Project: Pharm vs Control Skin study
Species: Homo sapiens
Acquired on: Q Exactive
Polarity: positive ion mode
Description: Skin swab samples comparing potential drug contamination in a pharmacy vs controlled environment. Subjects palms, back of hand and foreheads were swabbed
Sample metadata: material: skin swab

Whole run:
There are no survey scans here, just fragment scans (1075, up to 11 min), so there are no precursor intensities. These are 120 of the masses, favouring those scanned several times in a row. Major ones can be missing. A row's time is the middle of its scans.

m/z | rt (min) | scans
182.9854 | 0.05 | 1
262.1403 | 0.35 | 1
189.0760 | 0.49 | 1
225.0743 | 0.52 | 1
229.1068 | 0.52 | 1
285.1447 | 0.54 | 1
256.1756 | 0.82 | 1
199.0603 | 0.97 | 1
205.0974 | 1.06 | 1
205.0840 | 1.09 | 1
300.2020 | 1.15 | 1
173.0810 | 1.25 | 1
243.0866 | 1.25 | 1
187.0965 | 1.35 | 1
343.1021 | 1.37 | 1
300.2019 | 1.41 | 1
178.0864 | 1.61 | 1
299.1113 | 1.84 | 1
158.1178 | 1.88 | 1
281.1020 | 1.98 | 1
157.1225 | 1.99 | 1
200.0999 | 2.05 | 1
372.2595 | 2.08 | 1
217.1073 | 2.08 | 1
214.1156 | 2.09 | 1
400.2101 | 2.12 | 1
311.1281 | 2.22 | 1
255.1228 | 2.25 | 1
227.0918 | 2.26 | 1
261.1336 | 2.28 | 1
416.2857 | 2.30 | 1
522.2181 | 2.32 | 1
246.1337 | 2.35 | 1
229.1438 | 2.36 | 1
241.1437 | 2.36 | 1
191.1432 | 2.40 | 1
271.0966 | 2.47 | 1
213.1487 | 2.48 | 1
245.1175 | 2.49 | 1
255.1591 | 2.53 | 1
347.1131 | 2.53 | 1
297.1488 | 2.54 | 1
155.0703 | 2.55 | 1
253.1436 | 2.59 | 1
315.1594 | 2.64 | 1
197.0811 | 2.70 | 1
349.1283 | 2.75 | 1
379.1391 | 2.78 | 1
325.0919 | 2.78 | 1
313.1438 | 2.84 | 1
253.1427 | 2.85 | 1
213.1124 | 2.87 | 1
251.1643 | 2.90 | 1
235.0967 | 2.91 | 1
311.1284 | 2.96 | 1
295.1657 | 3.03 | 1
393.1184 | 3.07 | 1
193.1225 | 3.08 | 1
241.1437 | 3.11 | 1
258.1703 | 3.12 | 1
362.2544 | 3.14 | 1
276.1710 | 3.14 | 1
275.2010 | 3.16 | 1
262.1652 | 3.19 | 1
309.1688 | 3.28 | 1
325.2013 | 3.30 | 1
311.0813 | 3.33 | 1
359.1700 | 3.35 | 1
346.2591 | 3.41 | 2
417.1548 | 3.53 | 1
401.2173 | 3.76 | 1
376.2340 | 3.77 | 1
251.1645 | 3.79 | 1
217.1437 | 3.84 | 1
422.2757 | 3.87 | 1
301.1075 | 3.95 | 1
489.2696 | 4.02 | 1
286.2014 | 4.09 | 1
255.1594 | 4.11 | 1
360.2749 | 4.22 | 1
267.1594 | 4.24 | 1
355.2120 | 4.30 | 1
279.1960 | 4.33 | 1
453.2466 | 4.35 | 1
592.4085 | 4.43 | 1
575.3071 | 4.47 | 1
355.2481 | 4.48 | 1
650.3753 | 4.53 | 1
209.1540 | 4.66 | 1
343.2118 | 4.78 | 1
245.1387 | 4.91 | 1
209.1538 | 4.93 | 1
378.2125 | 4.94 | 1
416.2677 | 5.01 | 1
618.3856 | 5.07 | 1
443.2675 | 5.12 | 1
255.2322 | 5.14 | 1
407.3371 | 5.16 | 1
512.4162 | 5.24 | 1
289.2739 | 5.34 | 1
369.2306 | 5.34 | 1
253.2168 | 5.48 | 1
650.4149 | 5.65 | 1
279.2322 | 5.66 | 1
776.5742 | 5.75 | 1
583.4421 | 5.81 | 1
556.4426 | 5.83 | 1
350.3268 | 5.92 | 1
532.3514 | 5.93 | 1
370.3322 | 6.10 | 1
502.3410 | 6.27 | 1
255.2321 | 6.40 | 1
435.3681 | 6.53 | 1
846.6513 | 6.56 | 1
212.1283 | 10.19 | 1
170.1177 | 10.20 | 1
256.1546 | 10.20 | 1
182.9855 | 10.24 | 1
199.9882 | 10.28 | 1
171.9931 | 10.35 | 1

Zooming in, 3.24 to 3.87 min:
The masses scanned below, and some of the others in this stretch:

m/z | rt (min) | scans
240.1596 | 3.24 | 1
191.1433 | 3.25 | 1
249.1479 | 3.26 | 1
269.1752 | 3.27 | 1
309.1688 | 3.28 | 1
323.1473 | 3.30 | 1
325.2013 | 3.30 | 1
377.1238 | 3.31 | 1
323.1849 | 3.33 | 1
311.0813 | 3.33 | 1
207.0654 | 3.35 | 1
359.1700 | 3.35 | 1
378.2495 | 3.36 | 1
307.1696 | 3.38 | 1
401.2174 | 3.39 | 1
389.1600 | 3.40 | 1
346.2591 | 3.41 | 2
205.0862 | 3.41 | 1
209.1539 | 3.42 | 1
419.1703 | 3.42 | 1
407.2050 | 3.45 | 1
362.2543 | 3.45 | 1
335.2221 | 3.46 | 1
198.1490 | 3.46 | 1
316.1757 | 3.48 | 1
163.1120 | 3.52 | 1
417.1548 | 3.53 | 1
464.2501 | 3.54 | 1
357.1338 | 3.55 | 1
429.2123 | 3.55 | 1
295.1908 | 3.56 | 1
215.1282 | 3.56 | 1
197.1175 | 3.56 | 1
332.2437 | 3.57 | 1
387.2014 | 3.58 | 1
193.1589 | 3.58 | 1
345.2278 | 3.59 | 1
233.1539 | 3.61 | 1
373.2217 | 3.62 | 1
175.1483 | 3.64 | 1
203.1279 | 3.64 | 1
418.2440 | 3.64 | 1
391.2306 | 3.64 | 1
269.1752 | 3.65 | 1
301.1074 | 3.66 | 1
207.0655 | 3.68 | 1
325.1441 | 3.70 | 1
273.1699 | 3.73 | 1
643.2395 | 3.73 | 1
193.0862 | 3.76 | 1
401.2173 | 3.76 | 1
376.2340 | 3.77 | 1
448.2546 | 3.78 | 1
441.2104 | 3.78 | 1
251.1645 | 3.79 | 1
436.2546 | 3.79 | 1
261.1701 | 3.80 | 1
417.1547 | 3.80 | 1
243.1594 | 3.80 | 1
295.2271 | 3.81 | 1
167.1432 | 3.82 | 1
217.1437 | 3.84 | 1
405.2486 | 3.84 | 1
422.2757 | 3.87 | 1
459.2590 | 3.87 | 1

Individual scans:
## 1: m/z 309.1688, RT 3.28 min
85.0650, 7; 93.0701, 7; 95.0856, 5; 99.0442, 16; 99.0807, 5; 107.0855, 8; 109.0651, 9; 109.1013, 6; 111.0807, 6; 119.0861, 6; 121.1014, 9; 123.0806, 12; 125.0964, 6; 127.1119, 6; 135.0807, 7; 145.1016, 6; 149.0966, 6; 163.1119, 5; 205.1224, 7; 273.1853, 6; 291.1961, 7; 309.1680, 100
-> Mass differences fit C6H10O4 to 163.1119. Fragments with one fitting formula: 163.1119 C11H15O+, 149.0966 C10H13O+, 145.1016 C11H13+, 135.0807 C9H11O+, 127.1119 C8H15O+, 125.0964 C8H13O+, 123.0806 C8H11O+, 121.1014 C9H13+, 119.0861 C9H11+, 111.0807 C7H11O+, 109.1013 C8H13+, 109.0651 C7H9O+, 107.0855 C8H11+, 99.0807 C6H11O+, 99.0442 C5H7O2+, 95.0856 C7H11+, 93.0701 C7H9+, 85.0650 C5H9O+.

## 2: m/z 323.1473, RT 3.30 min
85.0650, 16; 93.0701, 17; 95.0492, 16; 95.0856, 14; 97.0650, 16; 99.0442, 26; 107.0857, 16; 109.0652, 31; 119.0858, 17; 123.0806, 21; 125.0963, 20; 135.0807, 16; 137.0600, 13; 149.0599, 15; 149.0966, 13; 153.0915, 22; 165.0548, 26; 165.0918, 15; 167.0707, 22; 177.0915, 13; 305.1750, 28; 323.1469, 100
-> Best ion formula, uncertain: C15H24NaO6+. This ion alone may not settle the call. (p = 0.78).
Peak formulas, by exact mass:
85.0650 C5H9O+
93.0701 C7H9+
95.0492 C6H7O+
95.0856 C7H11+
97.0650 C6H9O+
99.0442 C5H7O2+
107.0857 C8H11+
109.0652 C7H9O+
119.0858 C9H11+
123.0806 C8H11O+
125.0963 C8H13O+
135.0807 C9H11O+
137.0600 C8H9O2+
149.0599 C9H9O2+
149.0966 C10H13O+
153.0915 C9H13O2+
165.0548 C9H9O3+
165.0918 C10H13O2+
167.0707 C9H11O3+
177.0915 C11H13O2+
323.1469 C15H24NaO6+ (precursor)

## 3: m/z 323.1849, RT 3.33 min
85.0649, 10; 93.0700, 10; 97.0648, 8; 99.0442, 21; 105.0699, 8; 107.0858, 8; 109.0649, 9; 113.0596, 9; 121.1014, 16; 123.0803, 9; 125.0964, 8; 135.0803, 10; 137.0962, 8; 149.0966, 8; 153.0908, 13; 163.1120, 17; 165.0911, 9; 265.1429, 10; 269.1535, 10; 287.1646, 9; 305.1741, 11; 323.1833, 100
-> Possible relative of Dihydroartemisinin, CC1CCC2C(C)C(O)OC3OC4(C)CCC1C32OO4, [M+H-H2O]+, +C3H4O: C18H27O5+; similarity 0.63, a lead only. Formula candidates: C18H27O5+ 0.67. If right, neutral C18H26O5, [M+H]+. Under C18H27O5+: fragment formulas: 287.1646 C18H23O3+, 269.1535 C18H21O2+, 265.1429 C15H21O4+, 165.0911 C10H13O2+, 163.1120 C11H15O+, 153.0908 C9H13O2+, 149.0966 C10H13O+, 137.0962 C9H13O+, 135.0803 C9H11O+, 125.0964 C8H13O+, 123.0803 C8H11O+, 121.1014 C9H13+, 113.0596 C6H9O2+, 109.0649 C7H9O+, 107.0858 C8H11+, 105.0699 C8H9+, 99.0442 C5H7O2+, 97.0648 C6H9O+, 93.0700 C7H9+, 85.0649 C5H9O+. Mass differences fit H2O to 305.1741, 2 H2O to 287.1646, 3 H2O to 269.1535.

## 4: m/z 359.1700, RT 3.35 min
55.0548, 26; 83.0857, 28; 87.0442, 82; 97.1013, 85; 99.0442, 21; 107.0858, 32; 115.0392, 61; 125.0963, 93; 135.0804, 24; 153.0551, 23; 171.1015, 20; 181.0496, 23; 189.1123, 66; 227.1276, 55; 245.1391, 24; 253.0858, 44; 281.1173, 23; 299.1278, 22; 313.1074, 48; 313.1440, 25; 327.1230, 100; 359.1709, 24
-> Best ion formula, uncertain: C17H27O8+. (p = 0.68).
Peak formulas, by exact mass:
55.0548 C4H7+
83.0857 C6H11+
87.0442 C4H7O2+
97.1013 C7H13+
99.0442 C5H7O2+
107.0858 C8H11+
115.0392 C5H7O3+
125.0963 C8H13O+
135.0804 C9H11O+
153.0551 C8H9O3+
171.1015 C9H15O3+
181.0496 C9H9O4+
189.1123 C9H17O4+
227.1276 C12H19O4+
245.1391 C12H21O5+
359.1709 C17H27O8+ (precursor)

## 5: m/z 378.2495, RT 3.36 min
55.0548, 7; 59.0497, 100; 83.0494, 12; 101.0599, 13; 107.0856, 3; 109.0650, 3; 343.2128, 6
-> C18H36NO7+; most likely C18H32O7 as [M+NH4]+. No structure assigned. (p = 0.82).
Peak formulas, by exact mass:
55.0548 C4H7+
59.0497 C3H7O+
83.0494 C5H7O+
101.0599 C5H9O2+
343.2128 C18H31O6+

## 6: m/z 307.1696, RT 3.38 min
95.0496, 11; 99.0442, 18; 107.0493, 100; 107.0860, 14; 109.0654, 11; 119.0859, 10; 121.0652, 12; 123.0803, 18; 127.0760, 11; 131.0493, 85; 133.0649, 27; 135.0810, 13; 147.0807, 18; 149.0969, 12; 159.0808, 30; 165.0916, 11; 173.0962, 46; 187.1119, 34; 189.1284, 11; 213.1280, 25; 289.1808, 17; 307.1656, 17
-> Composition C21H23O2+; not identified further. A better scan would help confirm this. (p = 0.96).
Peak formulas, by exact mass:
95.0496 C6H7O+
99.0442 C5H7O2+
107.0493 C7H7O+
107.0860 C8H11+
109.0654 C7H9O+
119.0859 C9H11+
121.0652 C8H9O+
123.0803 C8H11O+
127.0760 C7H11O2+
131.0493 C9H7O+
133.0649 C9H9O+
135.0810 C9H11O+
147.0807 C10H11O+
149.0969 C10H13O+
159.0808 C11H11O+
165.0916 C10H13O2+
173.0962 C12H13O+
187.1119 C13H15O+
189.1284 C13H17O+
213.1280 C15H17O+

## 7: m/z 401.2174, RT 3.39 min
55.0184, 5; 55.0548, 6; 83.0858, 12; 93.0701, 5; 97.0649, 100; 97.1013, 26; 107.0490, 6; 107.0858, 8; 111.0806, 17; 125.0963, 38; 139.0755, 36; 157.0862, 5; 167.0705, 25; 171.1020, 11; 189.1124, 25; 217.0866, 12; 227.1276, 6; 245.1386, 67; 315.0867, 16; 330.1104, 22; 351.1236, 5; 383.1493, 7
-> Best ion formula, uncertain: C20H33O8+. This spectrum alone may not be enough to confirm it. (p = 0.67).
Peak formulas, by exact mass:
55.0184 C3H3O+
55.0548 C4H7+
83.0858 C6H11+
93.0701 C7H9+
97.0649 C6H9O+
97.1013 C7H13+
107.0490 C7H7O+
107.0858 C8H11+
111.0806 C7H11O+
125.0963 C8H13O+
139.0755 C8H11O2+
157.0862 C8H13O3+
167.0705 C9H11O3+
171.1020 C9H15O3+
189.1124 C9H17O4+
217.0866 C13H13O3+
227.1276 C12H19O4+
245.1386 C12H21O5+

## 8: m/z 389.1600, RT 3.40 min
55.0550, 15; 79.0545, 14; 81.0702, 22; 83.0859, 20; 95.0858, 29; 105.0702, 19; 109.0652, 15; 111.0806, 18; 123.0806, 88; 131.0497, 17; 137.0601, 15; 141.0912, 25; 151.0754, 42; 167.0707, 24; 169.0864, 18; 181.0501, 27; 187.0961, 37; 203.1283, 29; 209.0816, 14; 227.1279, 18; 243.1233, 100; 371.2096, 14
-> Best ion formula, uncertain: C21H25O7+. (p = 0.59).
Peak formulas, by exact mass:
55.0550 C4H7+
79.0545 C6H7+
81.0702 C6H9+
83.0859 C6H11+
95.0858 C7H11+
105.0702 C8H9+
109.0652 C7H9O+
111.0806 C7H11O+
123.0806 C8H11O+
131.0497 C9H7O+
137.0601 C8H9O2+
141.0912 C8H13O2+
151.0754 C9H11O2+
167.0707 C9H11O3+
169.0864 C9H13O3+
181.0501 C9H9O4+
187.0961 C9H15O4+
203.1283 C10H19O4+
209.0816 C11H13O4+
227.1279 C12H19O4+
243.1233 C12H19O5+

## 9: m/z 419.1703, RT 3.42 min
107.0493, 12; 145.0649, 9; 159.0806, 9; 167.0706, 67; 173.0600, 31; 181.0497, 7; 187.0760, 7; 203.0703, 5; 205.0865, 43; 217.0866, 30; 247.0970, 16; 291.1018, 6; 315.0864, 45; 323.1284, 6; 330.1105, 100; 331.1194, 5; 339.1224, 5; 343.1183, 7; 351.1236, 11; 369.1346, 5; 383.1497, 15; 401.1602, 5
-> Tentatively syringaresinol, COc1cc(C2OCC3C(c4cc(OC)c(O)c(OC)c4)OCC23)cc(OC)c1O (C22H26O8, [M+H]+). (p = 0.65).
Peak formulas, by exact mass:
107.0493 C7H7O+
145.0649 C10H9O+
159.0806 C11H11O+
167.0706 C9H11O3+
173.0600 C11H9O2+
181.0497 C9H9O4+
187.0760 C12H11O2+
203.0703 C12H11O3+
205.0865 C12H13O3+
217.0866 C13H13O3+
247.0970 C14H15O4+
291.1018 C19H15O3+
315.0864 C17H15O6+
323.1284 C20H19O4+
330.1105 C18H18O6+•
339.1224 C20H19O5+
343.1183 C19H19O6+
351.1236 C21H19O5+
369.1346 C21H21O6+
383.1497 C22H23O6+
401.1602 C22H25O7+
Candidates for C22H26O8 [M+H]+, with the chance of each:
syringaresinol, COc1cc(C2OCC3C(c4cc(OC)c(O)c(OC)c4)OCC23)cc(OC)c1O 65%
none of these 35%

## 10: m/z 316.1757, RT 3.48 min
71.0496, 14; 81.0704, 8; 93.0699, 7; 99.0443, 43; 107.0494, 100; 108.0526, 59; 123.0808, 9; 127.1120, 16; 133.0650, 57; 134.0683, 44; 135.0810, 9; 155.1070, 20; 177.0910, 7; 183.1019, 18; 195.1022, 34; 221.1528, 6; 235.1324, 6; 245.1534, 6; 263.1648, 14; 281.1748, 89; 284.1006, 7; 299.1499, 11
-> Best ion formula, uncertain: C15H26NO6+. (p = 0.63).
Peak formulas, by exact mass:
71.0496 C4H7O+
81.0704 C6H9+
93.0699 C7H9+
99.0443 C5H7O2+
107.0494 C7H7O+
123.0808 C8H11O+
127.1120 C8H15O+
133.0650 C9H9O+
135.0810 C9H11O+
155.1070 C9H15O2+
183.1019 C10H15O3+
195.1022 C11H15O3+
235.1324 C14H19O3+
299.1499 C15H23O6+

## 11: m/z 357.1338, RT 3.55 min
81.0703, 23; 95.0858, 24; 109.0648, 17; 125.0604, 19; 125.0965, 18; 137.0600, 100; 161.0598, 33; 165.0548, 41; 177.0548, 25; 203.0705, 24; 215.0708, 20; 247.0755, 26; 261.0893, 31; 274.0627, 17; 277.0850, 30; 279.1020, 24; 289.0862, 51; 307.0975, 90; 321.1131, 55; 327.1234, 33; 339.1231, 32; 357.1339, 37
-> Composition C20H21O6+; not identified further. (p = 1.00).
Peak formulas, by exact mass:
81.0703 C6H9+
95.0858 C7H11+
109.0648 C7H9O+
125.0604 C7H9O2+
125.0965 C8H13O+
137.0600 C8H9O2+
161.0598 C10H9O2+
165.0548 C9H9O3+
177.0548 C10H9O3+
203.0705 C12H11O3+
215.0708 C13H11O3+
247.0755 C17H11O2+
274.0627 C18H10O3+•
279.1020 C18H15O3+
289.0862 C19H13O3+
307.0975 C19H15O4+
321.1131 C20H17O4+
327.1234 C19H19O5+
339.1231 C20H19O5+
357.1339 C20H21O6+ (precursor)

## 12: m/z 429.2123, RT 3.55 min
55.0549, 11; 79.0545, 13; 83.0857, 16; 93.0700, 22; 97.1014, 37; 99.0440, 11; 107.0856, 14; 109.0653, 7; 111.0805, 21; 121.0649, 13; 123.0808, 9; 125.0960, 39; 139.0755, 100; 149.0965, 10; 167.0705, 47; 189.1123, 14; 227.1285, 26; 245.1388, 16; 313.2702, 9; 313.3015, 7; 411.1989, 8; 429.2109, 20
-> Composition C21H33O9+; not identified further. (p = 0.95).
Peak formulas, by exact mass:
55.0549 C4H7+
79.0545 C6H7+
83.0857 C6H11+
93.0700 C7H9+
97.1014 C7H13+
99.0440 C5H7O2+
107.0856 C8H11+
109.0653 C7H9O+
111.0805 C7H11O+
121.0649 C8H9O+
123.0808 C8H11O+
125.0960 C8H13O+
139.0755 C8H11O2+
149.0965 C10H13O+
167.0705 C9H11O3+
189.1123 C9H17O4+
227.1285 C12H19O4+
245.1388 C12H21O5+
429.2109 C21H33O9+ (precursor)

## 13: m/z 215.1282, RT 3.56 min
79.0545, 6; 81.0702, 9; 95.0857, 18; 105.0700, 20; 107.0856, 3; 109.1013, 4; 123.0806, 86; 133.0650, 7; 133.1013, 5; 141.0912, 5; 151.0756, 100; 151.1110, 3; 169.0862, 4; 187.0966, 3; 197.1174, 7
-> Composition C11H19O4+; not identified further. (p = 1.00). Class: Fatty Acyls. May be an in-source fragment.
Peak formulas, by exact mass:
79.0545 C6H7+
81.0702 C6H9+
95.0857 C7H11+
105.0700 C8H9+
123.0806 C8H11O+
133.0650 C9H9O+
133.1013 C10H13+
141.0912 C8H13O2+
151.0756 C9H11O2+
197.1174 C11H17O3+

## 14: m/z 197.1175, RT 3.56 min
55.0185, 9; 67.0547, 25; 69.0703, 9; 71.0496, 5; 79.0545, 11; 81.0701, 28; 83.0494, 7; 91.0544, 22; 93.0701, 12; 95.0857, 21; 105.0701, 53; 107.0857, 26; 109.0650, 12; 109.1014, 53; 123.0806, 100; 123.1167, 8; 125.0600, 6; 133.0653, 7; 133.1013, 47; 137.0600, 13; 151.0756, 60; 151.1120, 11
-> Composition C11H17O3+; not identified further. (p = 1.00).
Peak formulas, by exact mass:
55.0185 C3H3O+
67.0547 C5H7+
69.0703 C5H9+
71.0496 C4H7O+
79.0545 C6H7+
81.0701 C6H9+
83.0494 C5H7O+
91.0544 C7H7+
93.0701 C7H9+
95.0857 C7H11+
105.0701 C8H9+
107.0857 C8H11+
109.0650 C7H9O+
109.1014 C8H13+
123.0806 C8H11O+
123.1167 C9H15+
125.0600 C7H9O2+
133.0653 C9H9O+
133.1013 C10H13+
137.0600 C8H9O2+
151.0756 C9H11O2+
151.1120 C10H15O+

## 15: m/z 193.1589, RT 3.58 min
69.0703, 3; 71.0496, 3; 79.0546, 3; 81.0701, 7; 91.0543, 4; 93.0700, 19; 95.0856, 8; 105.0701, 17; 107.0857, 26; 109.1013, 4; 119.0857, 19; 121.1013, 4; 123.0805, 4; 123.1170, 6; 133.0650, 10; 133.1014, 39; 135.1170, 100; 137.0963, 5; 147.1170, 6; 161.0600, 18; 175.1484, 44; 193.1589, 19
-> Composition C13H21O+; not identified further. (p = 1.00).
Peak formulas, by exact mass:
81.0701 C6H9+
93.0700 C7H9+
95.0856 C7H11+
105.0701 C8H9+
107.0857 C8H11+
119.0857 C9H11+
123.1170 C9H15+
133.1014 C10H13+
135.1170 C10H15+
137.0963 C9H13O+
147.1170 C11H15+
175.1484 C13H19+
193.1589 C13H21O+ (precursor)

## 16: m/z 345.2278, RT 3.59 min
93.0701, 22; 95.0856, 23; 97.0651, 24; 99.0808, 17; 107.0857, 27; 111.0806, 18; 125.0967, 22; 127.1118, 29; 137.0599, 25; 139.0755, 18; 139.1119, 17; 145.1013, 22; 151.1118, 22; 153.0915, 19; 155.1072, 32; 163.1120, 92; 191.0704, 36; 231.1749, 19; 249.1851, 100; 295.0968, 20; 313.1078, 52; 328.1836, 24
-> Composition C18H33O6+; not identified further. (p = 0.94).
Peak formulas, by exact mass:
93.0701 C7H9+
95.0856 C7H11+
97.0651 C6H9O+
99.0808 C6H11O+
107.0857 C8H11+
111.0806 C7H11O+
125.0967 C8H13O+
127.1118 C8H15O+
137.0599 C8H9O2+
139.0755 C8H11O2+
139.1119 C9H15O+
145.1013 C11H13+
151.1118 C10H15O+
153.0915 C9H13O2+
155.1072 C9H15O2+
163.1120 C11H15O+
231.1749 C16H23O+
249.1851 C16H25O2+

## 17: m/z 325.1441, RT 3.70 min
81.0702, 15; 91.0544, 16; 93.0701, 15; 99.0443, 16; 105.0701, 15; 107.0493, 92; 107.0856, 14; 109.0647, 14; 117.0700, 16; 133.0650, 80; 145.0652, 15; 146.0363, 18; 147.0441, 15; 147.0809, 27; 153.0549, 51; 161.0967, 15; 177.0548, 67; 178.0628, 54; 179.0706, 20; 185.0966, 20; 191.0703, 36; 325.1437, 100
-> Precursor ion composition C20H21O4+; no structure assigned.
Peak formulas, by exact mass:
81.0702 C6H9+
91.0544 C7H7+
93.0701 C7H9+
99.0443 C5H7O2+
105.0701 C8H9+
107.0493 C7H7O+
107.0856 C8H11+
109.0647 C7H9O+
117.0700 C9H9+
133.0650 C9H9O+
145.0652 C10H9O+
146.0363 C9H6O2+•
147.0441 C9H7O2+
147.0809 C10H11O+
153.0549 C8H9O3+
161.0967 C11H13O+
177.0548 C10H9O3+
178.0628 C10H10O3+•
179.0706 C10H11O3+
185.0966 C13H13O+
191.0703 C11H11O3+
325.1437 C20H21O4+ (precursor)

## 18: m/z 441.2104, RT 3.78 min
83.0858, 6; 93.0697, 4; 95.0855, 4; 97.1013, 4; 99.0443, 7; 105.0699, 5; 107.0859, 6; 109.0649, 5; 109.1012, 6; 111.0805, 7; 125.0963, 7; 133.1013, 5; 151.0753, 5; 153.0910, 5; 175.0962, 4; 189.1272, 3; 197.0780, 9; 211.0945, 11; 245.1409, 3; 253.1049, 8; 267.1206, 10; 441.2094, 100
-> Best ion formula, uncertain: C20H34NaO9+.
Peak formulas, by exact mass:
83.0858 C6H11+
93.0697 C7H9+
95.0855 C7H11+
97.1013 C7H13+
99.0443 C5H7O2+
105.0699 C8H9+
107.0859 C8H11+
109.0649 C7H9O+
109.1012 C8H13+
111.0805 C7H11O+
125.0963 C8H13O+
133.1013 C10H13+
151.0753 C9H11O2+
153.0910 C9H13O2+
175.0962 C8H15O4+
189.1272 C13H17O+
197.0780 C8H14NaO4+
211.0945 C9H16NaO4+
253.1049 C11H18NaO5+
267.1206 C12H20NaO5+
441.2094 C20H34NaO9+ (precursor)

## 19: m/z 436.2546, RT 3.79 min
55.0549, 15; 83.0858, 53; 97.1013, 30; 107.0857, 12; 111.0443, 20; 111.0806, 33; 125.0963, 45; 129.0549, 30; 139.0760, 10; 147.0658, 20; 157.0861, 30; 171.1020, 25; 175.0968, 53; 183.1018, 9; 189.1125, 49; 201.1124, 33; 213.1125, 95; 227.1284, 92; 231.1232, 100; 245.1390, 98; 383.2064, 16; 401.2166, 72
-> Best ion formula, uncertain: C20H38NO9+.
Peak formulas, by exact mass:
55.0549 C4H7+
83.0858 C6H11+
97.1013 C7H13+
107.0857 C8H11+
111.0443 C6H7O2+
111.0806 C7H11O+
125.0963 C8H13O+
129.0549 C6H9O3+
139.0760 C8H11O2+
147.0658 C6H11O4+
157.0861 C8H13O3+
171.1020 C9H15O3+
175.0968 C8H15O4+
183.1018 C10H15O3+
189.1125 C9H17O4+
201.1124 C10H17O4+
213.1125 C11H17O4+
227.1284 C12H19O4+
231.1232 C11H19O5+
245.1390 C12H21O5+
383.2064 C20H31O7+
401.2166 C20H33O8+

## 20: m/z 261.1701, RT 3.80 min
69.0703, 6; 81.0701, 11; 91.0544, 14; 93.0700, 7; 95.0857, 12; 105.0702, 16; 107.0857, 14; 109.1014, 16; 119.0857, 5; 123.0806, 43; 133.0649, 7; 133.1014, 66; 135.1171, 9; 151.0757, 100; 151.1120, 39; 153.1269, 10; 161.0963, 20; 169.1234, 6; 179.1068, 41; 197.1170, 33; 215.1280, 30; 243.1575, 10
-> C13H25O5+; most likely C13H24O5 as [M+H]+. No structure assigned. (p = 0.86).
Peak formulas, by exact mass:
69.0703 C5H9+
81.0701 C6H9+
91.0544 C7H7+
93.0700 C7H9+
95.0857 C7H11+
105.0702 C8H9+
107.0857 C8H11+
109.1014 C8H13+
119.0857 C9H11+
123.0806 C8H11O+
133.0649 C9H9O+
133.1014 C10H13+
135.1171 C10H15+
151.1120 C10H15O+
153.1269 C10H17O+
161.0963 C11H13O+
169.1234 C10H17O2+
179.1068 C11H15O2+
197.1170 C11H17O3+
215.1280 C11H19O4+

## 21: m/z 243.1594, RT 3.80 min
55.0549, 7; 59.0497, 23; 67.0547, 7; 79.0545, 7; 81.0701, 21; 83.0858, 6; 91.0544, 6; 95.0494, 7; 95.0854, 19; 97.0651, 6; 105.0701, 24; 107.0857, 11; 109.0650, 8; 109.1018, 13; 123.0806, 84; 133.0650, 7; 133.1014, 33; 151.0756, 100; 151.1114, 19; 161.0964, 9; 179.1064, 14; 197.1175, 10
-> Elutes with scan 20, and together they fit one molecule, C13H24O5, as [M+H]+ there and [M+H-H2O]+ here. So this ion is probably C13H23O4+.
Peak formulas, by exact mass:
55.0549 C4H7+
59.0497 C3H7O+
67.0547 C5H7+
79.0545 C6H7+
81.0701 C6H9+
83.0858 C6H11+
91.0544 C7H7+
95.0494 C6H7O+
95.0854 C7H11+
97.0651 C6H9O+
105.0701 C8H9+
107.0857 C8H11+
109.0650 C7H9O+
109.1018 C8H13+
123.0806 C8H11O+
133.0650 C9H9O+
133.1014 C10H13+
151.1114 C10H15O+
161.0964 C11H13O+
179.1064 C11H15O2+
197.1175 C11H17O3+

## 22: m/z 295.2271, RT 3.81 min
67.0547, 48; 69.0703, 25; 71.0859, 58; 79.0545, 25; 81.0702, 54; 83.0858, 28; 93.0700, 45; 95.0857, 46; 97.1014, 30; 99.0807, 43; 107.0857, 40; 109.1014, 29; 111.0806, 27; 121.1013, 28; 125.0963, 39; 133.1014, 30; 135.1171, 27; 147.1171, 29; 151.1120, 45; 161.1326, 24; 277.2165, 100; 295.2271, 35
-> C18H31O3+; most likely C18H30O3 as [M+H]+. No structure assigned. (p = 0.96). Class: Fatty Acyls.
Peak formulas, by exact mass:
67.0547 C5H7+
69.0703 C5H9+
71.0859 C5H11+
79.0545 C6H7+
81.0702 C6H9+
83.0858 C6H11+
93.0700 C7H9+
95.0857 C7H11+
97.1014 C7H13+
99.0807 C6H11O+
107.0857 C8H11+
109.1014 C8H13+
111.0806 C7H11O+
121.1013 C9H13+
125.0963 C8H13O+
133.1014 C10H13+
135.1171 C10H15+
147.1171 C11H15+
151.1120 C10H15O+
161.1326 C12H17+
277.2165 C18H29O2+
295.2271 C18H31O3+ (precursor)

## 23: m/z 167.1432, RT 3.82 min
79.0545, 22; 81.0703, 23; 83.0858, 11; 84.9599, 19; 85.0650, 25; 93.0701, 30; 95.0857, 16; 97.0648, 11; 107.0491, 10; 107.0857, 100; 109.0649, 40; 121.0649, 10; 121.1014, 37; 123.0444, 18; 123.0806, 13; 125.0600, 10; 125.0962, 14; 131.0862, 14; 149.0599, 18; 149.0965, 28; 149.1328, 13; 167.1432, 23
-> C11H19O+; most likely C11H18O as [M+H]+. No structure assigned. (p = 0.82).
Peak formulas, by exact mass:
79.0545 C6H7+
81.0703 C6H9+
83.0858 C6H11+
85.0650 C5H9O+
93.0701 C7H9+
95.0857 C7H11+
97.0648 C6H9O+
107.0857 C8H11+
109.0649 C7H9O+
121.1014 C9H13+
123.0806 C8H11O+
125.0962 C8H13O+
149.1328 C11H17+
167.1432 C11H19O+ (precursor)
Candidates for C11H18O [M+H]+, with the chance of each:
Nopol, CC1(C)C2CC=C(CCO)C1C2 12%
none of these 88%

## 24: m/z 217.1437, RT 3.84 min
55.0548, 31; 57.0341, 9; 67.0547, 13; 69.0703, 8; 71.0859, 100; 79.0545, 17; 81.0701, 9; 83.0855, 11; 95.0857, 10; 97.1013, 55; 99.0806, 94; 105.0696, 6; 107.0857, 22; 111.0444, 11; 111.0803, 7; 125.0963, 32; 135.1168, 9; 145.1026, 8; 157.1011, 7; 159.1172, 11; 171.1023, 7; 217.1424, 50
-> C11H21O4+; most likely C11H20O4 as [M+H]+. No structure assigned. (p = 0.85).
Peak formulas, by exact mass:
55.0548 C4H7+
57.0341 C3H5O+
67.0547 C5H7+
69.0703 C5H9+
71.0859 C5H11+
79.0545 C6H7+
81.0701 C6H9+
83.0855 C6H11+
95.0857 C7H11+
97.1013 C7H13+
99.0806 C6H11O+
105.0696 C8H9+
107.0857 C8H11+
111.0444 C6H7O2+
111.0803 C7H11O+
125.0963 C8H13O+
135.1168 C10H15+
171.1023 C9H15O3+
217.1424 C11H21O4+ (precursor)
Candidates for C11H20O4 [M+H]+, with the chance of each:
ethyl 2-hydroxy-4-oxononanoate, CCCCCC(=O)CC(O)C(=O)OCC 24%
none of these 76%

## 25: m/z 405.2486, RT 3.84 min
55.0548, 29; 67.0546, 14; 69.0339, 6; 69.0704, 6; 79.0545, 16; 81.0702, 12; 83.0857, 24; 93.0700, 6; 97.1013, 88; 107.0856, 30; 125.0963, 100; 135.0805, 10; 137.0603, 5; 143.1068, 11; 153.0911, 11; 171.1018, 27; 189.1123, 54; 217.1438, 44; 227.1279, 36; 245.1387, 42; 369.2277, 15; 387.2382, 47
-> Best ion formula, uncertain: C20H37O8+.
Peak formulas, by exact mass:
55.0548 C4H7+
67.0546 C5H7+
69.0339 C4H5O+
69.0704 C5H9+
79.0545 C6H7+
81.0702 C6H9+
83.0857 C6H11+
93.0700 C7H9+
97.1013 C7H13+
107.0856 C8H11+
125.0963 C8H13O+
135.0805 C9H11O+
137.0603 C8H9O2+
143.1068 C8H15O2+
153.0911 C9H13O2+
171.1018 C9H15O3+
189.1123 C9H17O4+
217.1438 C11H21O4+
227.1279 C12H19O4+
245.1387 C12H21O5+
369.2277 C20H33O6+
387.2382 C20H35O7+

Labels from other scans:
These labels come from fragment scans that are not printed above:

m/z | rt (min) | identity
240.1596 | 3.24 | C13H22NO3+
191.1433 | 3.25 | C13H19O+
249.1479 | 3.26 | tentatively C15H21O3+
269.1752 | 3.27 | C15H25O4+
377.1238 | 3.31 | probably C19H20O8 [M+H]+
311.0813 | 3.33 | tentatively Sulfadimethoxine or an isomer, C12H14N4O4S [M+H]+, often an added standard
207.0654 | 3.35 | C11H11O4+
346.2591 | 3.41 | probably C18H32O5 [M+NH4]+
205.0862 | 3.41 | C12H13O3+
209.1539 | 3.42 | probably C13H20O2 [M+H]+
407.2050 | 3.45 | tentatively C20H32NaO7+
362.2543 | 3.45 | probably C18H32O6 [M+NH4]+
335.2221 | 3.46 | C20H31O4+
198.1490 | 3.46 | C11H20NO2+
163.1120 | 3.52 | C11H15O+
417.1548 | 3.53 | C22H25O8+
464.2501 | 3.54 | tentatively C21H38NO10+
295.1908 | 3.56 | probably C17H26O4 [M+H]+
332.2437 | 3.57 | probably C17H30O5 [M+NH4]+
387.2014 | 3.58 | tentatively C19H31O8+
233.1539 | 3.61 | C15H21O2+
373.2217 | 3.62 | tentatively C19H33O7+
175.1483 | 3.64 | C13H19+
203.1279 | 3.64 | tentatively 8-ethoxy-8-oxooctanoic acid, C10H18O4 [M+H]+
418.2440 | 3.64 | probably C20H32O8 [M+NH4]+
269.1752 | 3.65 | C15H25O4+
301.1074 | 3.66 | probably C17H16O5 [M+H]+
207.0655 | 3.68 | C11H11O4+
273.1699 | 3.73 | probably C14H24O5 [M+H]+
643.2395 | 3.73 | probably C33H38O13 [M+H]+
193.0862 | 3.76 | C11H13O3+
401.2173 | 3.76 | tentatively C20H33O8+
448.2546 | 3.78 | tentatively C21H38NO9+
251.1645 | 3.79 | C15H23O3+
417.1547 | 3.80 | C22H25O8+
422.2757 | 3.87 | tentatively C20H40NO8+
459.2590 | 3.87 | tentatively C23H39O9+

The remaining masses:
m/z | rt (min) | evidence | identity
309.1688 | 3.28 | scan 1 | no label
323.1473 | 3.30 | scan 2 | tentatively C15H24NaO6+
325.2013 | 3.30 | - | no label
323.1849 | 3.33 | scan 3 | no label
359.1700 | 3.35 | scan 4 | tentatively C17H27O8+
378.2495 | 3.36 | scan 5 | probably C18H32O7 [M+NH4]+
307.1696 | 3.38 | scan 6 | probably C21H23O2+
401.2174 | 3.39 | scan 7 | tentatively C20H33O8+
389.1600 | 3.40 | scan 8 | tentatively C21H25O7+
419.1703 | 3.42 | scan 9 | tentatively syringaresinol, C22H26O8 [M+H]+
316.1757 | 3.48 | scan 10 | tentatively C15H26NO6+
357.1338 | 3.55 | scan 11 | C20H21O6+
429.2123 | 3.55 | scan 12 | C21H33O9+
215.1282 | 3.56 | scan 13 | C11H19O4+
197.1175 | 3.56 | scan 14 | C11H17O3+
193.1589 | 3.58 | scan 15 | C13H21O+
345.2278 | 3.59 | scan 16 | C18H33O6+
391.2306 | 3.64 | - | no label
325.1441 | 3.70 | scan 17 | C20H21O4+
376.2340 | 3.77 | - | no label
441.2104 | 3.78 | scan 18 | tentatively C20H34NaO9+
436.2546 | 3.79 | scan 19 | tentatively C20H38NO9+
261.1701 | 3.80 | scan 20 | probably C13H24O5 [M+H]+
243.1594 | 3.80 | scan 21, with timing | probably [M+H-H2O]+ of the molecule that gives 261.1701 (C13H24O5)
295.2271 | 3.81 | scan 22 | probably C18H30O3 [M+H]+
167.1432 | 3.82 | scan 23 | probably C11H18O [M+H]+
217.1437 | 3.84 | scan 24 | probably C11H20O4 [M+H]+
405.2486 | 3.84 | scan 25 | tentatively C20H37O8+

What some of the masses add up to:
- At 3.80 min, 2 masses probably come from one molecule, C13H24O5: 261.1701 [M+H]+ and 243.1594 [M+H-H2O]+.